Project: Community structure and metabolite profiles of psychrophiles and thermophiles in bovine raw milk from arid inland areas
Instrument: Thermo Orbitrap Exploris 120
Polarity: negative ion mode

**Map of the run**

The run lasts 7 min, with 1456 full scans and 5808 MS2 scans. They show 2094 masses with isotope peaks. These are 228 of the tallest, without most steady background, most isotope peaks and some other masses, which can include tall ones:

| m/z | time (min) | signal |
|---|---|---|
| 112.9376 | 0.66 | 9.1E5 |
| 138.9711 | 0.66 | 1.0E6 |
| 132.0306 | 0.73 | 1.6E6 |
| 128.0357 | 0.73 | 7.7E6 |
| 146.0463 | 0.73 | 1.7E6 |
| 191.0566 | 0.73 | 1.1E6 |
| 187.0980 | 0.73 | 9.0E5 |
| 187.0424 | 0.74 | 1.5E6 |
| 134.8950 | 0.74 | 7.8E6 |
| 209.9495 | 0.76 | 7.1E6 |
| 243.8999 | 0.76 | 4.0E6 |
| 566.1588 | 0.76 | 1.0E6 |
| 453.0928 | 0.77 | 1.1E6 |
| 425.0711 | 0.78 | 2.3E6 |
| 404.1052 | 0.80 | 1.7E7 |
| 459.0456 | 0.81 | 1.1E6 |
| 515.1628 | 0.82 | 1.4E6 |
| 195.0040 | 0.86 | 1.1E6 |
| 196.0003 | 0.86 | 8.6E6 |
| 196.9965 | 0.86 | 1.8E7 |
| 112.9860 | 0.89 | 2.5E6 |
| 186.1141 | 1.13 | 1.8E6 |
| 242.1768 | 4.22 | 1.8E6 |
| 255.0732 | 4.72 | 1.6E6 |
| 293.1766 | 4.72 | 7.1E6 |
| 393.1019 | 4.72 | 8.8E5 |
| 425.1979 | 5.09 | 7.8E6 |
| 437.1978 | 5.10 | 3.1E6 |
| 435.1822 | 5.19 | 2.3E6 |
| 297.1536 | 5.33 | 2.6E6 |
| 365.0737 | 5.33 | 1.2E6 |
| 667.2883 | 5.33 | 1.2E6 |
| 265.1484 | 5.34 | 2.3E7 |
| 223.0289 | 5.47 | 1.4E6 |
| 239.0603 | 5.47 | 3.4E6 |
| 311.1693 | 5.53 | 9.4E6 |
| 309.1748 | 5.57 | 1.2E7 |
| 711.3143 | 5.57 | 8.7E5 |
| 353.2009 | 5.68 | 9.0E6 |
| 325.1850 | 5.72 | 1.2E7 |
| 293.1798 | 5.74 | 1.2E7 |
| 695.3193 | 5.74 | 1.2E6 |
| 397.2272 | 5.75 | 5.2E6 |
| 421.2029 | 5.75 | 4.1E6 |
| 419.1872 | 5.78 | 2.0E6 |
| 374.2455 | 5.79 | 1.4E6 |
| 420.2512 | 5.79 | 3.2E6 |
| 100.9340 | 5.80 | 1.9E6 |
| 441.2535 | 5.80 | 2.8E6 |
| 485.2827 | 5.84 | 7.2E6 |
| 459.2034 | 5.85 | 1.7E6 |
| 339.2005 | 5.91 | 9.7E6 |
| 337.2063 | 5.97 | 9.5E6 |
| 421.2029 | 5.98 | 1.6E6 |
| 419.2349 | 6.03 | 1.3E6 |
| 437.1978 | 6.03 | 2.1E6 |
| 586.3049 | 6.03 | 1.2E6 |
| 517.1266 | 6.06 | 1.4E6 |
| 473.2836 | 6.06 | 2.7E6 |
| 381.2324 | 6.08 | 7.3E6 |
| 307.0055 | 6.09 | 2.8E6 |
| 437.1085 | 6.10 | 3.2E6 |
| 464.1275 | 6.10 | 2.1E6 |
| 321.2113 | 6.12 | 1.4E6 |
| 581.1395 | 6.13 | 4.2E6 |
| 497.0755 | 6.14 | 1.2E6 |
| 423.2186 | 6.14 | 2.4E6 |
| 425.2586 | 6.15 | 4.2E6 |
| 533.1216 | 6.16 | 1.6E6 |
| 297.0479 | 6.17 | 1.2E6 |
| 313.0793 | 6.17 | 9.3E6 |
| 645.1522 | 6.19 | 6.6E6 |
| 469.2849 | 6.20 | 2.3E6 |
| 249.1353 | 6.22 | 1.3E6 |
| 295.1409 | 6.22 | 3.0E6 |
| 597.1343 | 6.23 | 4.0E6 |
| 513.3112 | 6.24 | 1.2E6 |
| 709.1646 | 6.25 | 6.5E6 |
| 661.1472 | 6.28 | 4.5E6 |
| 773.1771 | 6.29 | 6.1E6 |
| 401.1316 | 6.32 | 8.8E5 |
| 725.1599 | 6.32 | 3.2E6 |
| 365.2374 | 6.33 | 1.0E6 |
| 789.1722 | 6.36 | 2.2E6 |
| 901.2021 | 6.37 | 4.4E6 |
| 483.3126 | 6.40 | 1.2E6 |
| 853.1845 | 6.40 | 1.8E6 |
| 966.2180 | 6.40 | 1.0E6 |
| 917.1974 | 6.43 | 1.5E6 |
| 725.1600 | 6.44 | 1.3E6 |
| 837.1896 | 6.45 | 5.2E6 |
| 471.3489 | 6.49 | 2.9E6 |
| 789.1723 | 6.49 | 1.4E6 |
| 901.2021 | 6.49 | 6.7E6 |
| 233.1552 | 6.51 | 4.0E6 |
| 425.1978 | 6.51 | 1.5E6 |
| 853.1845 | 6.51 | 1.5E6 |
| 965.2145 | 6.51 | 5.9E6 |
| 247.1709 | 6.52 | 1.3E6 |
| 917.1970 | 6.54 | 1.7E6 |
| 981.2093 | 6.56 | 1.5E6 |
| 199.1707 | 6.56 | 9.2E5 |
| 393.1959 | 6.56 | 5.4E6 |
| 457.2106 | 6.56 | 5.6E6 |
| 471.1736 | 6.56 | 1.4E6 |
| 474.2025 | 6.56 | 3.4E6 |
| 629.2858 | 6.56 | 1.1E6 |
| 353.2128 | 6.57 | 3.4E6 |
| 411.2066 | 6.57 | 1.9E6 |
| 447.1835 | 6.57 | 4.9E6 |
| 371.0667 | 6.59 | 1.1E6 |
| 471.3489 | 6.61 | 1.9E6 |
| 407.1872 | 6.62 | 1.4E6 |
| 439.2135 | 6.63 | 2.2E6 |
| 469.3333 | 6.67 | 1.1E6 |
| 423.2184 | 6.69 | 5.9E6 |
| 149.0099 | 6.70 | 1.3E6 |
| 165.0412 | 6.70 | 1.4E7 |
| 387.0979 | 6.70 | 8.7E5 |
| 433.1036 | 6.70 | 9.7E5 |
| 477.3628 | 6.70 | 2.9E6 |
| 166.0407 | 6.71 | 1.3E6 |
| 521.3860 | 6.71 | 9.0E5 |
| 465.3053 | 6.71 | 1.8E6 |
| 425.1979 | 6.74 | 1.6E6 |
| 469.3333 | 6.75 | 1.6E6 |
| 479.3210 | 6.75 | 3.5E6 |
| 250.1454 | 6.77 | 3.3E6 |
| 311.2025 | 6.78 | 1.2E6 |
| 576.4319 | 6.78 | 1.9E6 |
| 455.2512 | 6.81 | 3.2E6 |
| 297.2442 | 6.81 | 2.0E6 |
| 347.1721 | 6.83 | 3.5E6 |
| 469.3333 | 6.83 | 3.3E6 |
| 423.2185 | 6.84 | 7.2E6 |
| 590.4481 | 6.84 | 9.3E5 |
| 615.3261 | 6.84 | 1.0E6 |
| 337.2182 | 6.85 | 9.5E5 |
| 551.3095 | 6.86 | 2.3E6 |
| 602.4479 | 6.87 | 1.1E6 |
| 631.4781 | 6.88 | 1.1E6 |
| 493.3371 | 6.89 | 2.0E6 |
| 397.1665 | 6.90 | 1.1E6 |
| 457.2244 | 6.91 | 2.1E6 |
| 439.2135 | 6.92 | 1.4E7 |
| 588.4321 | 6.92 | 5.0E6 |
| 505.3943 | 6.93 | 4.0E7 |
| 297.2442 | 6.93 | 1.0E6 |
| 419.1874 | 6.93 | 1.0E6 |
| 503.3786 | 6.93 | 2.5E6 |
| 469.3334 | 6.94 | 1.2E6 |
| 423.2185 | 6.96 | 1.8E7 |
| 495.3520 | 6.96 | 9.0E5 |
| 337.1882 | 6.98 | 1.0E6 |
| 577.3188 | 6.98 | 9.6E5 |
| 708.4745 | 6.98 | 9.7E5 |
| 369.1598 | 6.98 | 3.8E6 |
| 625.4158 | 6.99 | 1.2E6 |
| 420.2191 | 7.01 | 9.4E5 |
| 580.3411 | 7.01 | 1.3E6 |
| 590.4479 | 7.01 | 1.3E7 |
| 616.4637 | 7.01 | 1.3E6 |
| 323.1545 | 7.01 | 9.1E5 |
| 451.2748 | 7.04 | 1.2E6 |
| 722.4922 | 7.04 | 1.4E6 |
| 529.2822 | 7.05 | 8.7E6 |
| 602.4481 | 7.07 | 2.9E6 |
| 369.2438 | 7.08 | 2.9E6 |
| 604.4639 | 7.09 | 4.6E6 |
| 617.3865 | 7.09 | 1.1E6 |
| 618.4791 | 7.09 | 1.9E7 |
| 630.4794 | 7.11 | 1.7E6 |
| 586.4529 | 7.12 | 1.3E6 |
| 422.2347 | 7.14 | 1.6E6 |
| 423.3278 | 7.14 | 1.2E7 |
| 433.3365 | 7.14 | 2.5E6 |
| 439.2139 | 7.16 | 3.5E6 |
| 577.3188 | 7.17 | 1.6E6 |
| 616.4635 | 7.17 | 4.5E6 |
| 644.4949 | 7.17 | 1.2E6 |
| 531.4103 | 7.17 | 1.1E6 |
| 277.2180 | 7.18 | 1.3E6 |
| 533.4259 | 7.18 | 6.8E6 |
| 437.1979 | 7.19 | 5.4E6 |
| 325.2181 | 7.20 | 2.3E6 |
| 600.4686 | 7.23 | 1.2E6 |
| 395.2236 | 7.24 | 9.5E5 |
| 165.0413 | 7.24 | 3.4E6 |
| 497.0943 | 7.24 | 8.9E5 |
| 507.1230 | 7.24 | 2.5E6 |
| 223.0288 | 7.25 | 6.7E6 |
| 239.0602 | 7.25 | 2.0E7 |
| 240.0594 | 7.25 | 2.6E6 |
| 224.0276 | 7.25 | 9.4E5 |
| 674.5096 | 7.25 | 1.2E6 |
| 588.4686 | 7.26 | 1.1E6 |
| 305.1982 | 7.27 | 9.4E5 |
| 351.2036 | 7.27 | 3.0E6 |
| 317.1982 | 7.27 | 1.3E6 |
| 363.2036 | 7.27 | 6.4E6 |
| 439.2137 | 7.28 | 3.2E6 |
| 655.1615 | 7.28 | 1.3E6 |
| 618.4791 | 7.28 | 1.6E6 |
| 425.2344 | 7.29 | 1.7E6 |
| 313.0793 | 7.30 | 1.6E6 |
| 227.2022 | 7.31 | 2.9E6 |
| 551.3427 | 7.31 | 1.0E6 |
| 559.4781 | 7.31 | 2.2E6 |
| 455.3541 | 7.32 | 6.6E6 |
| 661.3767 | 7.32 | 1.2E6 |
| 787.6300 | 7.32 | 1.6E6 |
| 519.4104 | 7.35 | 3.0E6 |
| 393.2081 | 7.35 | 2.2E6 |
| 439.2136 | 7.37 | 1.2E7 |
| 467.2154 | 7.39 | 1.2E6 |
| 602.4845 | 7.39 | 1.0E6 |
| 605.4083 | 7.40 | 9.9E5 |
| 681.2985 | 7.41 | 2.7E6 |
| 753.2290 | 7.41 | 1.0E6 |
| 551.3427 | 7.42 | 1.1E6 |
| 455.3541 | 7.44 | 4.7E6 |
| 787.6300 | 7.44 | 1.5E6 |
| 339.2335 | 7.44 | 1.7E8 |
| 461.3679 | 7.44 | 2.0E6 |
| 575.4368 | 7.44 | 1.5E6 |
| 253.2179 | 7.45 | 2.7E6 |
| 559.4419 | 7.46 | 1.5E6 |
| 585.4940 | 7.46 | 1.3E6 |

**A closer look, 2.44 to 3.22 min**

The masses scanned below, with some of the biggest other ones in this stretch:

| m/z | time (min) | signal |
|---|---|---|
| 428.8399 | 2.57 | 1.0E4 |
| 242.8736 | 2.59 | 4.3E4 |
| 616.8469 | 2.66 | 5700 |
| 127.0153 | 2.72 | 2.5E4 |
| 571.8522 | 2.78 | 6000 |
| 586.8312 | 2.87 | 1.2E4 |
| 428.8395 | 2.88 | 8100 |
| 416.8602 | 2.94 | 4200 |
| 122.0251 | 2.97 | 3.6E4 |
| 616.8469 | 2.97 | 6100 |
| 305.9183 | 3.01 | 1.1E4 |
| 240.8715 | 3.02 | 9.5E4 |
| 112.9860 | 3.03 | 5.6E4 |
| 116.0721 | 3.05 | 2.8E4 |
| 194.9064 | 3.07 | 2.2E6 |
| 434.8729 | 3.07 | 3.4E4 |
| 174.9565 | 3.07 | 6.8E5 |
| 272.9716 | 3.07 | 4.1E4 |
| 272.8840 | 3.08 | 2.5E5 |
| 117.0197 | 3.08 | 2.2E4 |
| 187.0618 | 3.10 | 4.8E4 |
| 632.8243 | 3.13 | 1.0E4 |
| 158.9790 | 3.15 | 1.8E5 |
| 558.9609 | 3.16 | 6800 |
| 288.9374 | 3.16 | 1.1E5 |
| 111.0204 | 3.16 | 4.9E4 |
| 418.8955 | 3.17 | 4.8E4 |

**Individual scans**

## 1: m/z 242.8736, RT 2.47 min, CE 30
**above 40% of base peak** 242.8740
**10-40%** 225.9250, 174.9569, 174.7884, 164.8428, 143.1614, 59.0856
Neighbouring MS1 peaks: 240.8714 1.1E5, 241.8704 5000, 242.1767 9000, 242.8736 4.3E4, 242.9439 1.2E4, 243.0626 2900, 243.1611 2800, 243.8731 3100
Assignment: Reads as inorganic or metal-containing ion. Confidence 0.65.

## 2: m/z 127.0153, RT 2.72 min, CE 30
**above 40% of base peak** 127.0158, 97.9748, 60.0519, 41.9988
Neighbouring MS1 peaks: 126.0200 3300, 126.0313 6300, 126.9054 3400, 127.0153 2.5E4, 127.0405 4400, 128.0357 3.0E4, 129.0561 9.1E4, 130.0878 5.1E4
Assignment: Ion formula C4H3N2O3-; adduct and structure open. Confidence 0.98.
Fragment ions:
- 127.0158 = C4H3N2O3- precursor
- 41.9988 = CNO- loss of C3H3NO2
Structure candidates for C4H4N2O3 [M-H]-, most likely first:
- 37% Barbituric acid, O=C1CC(=O)NC(=O)N1
- 7% 5-hydroxy-2-oxo-1,3-dihydroimidazole-4-carbaldehyde, O=Cc1[nH]c(=O)[nH]c1O
- 3% 5-hydroxy-1,4-dihydropyrazine-2,3-dione, O=c1[nH]cc(O)[nH]c1=O
- 53% something else

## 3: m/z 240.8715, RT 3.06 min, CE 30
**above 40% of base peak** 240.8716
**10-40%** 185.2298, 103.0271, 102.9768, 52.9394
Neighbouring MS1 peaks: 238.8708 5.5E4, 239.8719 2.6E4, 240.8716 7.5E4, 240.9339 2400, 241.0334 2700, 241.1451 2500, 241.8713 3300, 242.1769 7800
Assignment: Reads as inorganic or metal-containing ion. A better scan would help confirm this. Confidence 0.78.

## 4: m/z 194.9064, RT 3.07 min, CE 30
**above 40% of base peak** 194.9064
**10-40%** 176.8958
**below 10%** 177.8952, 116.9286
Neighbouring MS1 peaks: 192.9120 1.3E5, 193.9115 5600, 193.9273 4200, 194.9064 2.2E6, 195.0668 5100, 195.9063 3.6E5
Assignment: Reads as inorganic or metal-containing ion. Confidence 0.80.

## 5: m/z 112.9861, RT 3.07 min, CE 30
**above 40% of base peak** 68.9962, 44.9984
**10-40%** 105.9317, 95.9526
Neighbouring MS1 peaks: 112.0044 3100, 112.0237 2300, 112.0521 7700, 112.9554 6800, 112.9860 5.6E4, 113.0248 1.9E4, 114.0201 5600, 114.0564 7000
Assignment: Ion formula C2F3O2-; adduct and structure open. Some main peaks are unassigned, so the spectrum may be mixed.

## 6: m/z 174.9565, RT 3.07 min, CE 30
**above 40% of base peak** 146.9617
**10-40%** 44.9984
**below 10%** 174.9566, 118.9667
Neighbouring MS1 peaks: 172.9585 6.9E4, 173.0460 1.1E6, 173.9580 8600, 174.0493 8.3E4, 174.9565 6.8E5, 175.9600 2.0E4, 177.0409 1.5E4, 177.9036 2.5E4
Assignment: Reads as inorganic or metal-containing ion. A better scan would help confirm this. Confidence 0.76.

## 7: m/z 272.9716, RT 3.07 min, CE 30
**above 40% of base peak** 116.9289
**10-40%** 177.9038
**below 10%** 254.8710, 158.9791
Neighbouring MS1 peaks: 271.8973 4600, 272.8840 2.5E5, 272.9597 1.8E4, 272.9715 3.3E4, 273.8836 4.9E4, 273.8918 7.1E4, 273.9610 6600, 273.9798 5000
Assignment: Reads as inorganic or metal-containing ion. Confidence 0.80. The spectrum may be mixed.

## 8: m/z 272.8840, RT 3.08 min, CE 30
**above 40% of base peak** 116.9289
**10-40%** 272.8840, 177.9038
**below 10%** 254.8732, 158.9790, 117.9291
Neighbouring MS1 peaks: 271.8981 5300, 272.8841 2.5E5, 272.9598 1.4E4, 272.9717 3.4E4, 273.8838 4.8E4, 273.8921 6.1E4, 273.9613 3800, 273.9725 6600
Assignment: Reads as inorganic or metal-containing ion. Confidence 0.80.

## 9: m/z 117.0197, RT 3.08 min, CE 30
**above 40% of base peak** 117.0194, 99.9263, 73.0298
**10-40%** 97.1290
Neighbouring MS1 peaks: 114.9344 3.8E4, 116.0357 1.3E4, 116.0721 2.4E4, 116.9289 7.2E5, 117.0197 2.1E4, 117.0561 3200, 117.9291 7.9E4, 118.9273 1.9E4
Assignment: C4H5O4-; most likely C4H6O4 as [M-H]-. No structure assigned. The spectrum may be mixed.

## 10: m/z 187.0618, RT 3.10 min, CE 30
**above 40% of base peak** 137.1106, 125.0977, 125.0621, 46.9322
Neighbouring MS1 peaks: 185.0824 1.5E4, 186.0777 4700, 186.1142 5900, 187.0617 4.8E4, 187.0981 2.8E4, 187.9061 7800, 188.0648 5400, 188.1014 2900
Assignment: Ion formula C8H11O5-; adduct and structure open. A better scan would help confirm this. Some main peaks are unassigned, so the spectrum may be mixed.

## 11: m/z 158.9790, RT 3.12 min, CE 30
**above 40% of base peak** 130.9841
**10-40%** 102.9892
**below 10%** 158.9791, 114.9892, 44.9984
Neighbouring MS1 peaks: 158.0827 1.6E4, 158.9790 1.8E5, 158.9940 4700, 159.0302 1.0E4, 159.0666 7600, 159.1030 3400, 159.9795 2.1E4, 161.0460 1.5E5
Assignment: Likely magnesium adduct ion: MgC3H3O6-. Confidence 0.86.

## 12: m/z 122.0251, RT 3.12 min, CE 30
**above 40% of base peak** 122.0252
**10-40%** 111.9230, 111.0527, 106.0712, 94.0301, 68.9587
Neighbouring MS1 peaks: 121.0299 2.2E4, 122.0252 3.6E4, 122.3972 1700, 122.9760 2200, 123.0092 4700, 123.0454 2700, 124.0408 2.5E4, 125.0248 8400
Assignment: C6H4NO2-; most likely C6H5NO2 as [M-H]-. No structure assigned.

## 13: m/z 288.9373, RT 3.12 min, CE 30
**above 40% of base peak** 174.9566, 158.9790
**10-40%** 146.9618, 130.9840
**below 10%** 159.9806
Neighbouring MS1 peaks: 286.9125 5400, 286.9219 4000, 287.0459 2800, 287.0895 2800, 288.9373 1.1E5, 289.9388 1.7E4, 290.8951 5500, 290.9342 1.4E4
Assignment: Reads as inorganic or metal-containing ion. Confidence 0.80.

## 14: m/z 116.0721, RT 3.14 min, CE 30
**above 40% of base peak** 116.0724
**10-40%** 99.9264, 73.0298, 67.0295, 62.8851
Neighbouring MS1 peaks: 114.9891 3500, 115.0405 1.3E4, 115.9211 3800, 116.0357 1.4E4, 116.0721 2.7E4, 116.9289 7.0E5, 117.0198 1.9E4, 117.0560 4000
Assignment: C5H10NO2-; most likely C5H11NO2 as [M-H]-. No structure assigned.

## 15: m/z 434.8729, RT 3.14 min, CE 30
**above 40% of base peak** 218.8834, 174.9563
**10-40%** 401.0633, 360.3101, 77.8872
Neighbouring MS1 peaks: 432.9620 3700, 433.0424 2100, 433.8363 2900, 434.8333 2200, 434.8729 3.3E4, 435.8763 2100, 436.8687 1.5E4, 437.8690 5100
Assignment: Reads as inorganic or metal-containing ion. Confidence 0.65.

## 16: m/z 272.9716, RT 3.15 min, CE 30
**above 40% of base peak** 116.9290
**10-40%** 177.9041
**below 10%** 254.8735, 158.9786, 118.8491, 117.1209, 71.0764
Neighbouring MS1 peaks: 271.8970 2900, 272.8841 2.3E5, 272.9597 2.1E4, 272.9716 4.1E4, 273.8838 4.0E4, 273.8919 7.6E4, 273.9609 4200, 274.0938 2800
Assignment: Reads as inorganic or metal-containing ion. Confidence 0.80. The spectrum may be mixed.

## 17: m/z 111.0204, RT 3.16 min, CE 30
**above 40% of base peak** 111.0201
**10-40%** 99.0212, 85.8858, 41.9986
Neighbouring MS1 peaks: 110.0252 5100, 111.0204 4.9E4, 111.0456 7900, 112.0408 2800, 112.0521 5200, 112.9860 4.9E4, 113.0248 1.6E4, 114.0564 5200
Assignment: C4H3N2O2-; most likely C4H4N2O2 as [M-H]-. No structure assigned. Confidence 0.84.
Fragment ions:
- 111.0201 = C4H3N2O2- precursor
- 41.9986 = CNO- loss of C3H3NO
Structure candidates for C4H4N2O2 [M-H]-, most likely first:
- 43% Uracil, O=c1cc[nH]c(=O)[nH]1
- 4% 4-hydroxy-1H-pyrimidin-6-one, O=c1cc(O)nc[nH]1
- 53% something else

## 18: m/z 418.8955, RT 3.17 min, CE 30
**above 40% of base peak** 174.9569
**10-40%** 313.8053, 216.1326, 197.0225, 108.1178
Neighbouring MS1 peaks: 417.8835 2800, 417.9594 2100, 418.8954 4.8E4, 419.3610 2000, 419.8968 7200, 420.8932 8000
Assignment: Reads as inorganic or metal-containing ion. A better scan would help confirm this. Confidence 0.78.

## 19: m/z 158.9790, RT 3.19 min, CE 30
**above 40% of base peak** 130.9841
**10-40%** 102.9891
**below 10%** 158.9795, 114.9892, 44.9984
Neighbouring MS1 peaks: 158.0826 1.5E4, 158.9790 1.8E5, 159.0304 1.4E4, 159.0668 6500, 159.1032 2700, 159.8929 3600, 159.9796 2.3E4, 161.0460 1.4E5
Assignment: Likely magnesium adduct ion: MgC3H3O6-. Confidence 0.86.

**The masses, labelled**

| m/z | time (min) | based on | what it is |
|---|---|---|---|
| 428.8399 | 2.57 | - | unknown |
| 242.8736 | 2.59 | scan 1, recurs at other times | probably an inorganic or metal-containing ion (perhaps background, or a peak's tail) |
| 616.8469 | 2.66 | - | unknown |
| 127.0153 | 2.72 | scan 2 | C4H3N2O3- |
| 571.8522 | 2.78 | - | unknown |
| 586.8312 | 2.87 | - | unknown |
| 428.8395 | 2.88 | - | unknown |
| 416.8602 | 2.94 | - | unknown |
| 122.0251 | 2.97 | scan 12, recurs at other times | probably C6H5NO2 [M-H]- (perhaps background, or a peak's tail) |
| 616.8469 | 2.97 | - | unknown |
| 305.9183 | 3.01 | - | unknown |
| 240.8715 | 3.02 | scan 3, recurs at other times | probably an inorganic or metal-containing ion (perhaps background, or a peak's tail) |
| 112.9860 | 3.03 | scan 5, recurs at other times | probably C2F3O2- (the spectrum may be mixed) (perhaps background, or a peak's tail) |
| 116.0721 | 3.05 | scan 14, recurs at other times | probably C5H11NO2 [M-H]- (perhaps background, or a peak's tail) |
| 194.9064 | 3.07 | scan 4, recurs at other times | probably an inorganic or metal-containing ion (perhaps background, or a peak's tail) |
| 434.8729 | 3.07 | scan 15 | probably an inorganic or metal-containing ion |
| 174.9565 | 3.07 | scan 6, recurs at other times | probably an inorganic or metal-containing ion (perhaps background, or a peak's tail) |
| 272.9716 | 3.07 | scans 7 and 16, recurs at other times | probably an inorganic or metal-containing ion (perhaps background, or a peak's tail) |
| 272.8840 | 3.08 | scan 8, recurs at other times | probably an inorganic or metal-containing ion (perhaps background, or a peak's tail) |
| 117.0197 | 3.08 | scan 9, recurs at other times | probably C4H6O4 [M-H]- (the spectrum may be mixed) (perhaps background, or a peak's tail) |
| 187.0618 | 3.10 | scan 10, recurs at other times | probably C8H11O5- (the spectrum may be mixed) (perhaps background, or a peak's tail) |
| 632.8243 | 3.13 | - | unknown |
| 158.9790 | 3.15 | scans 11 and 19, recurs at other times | probably a magnesium adduct ion (perhaps background, or a peak's tail) |
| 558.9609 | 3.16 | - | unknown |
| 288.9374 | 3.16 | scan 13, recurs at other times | probably an inorganic or metal-containing ion (perhaps background, or a peak's tail) |
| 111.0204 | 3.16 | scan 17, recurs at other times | probably C4H4N2O2 [M-H]- (perhaps background, or a peak's tail) |
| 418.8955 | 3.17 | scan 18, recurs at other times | probably an inorganic or metal-containing ion (perhaps background, or a peak's tail) |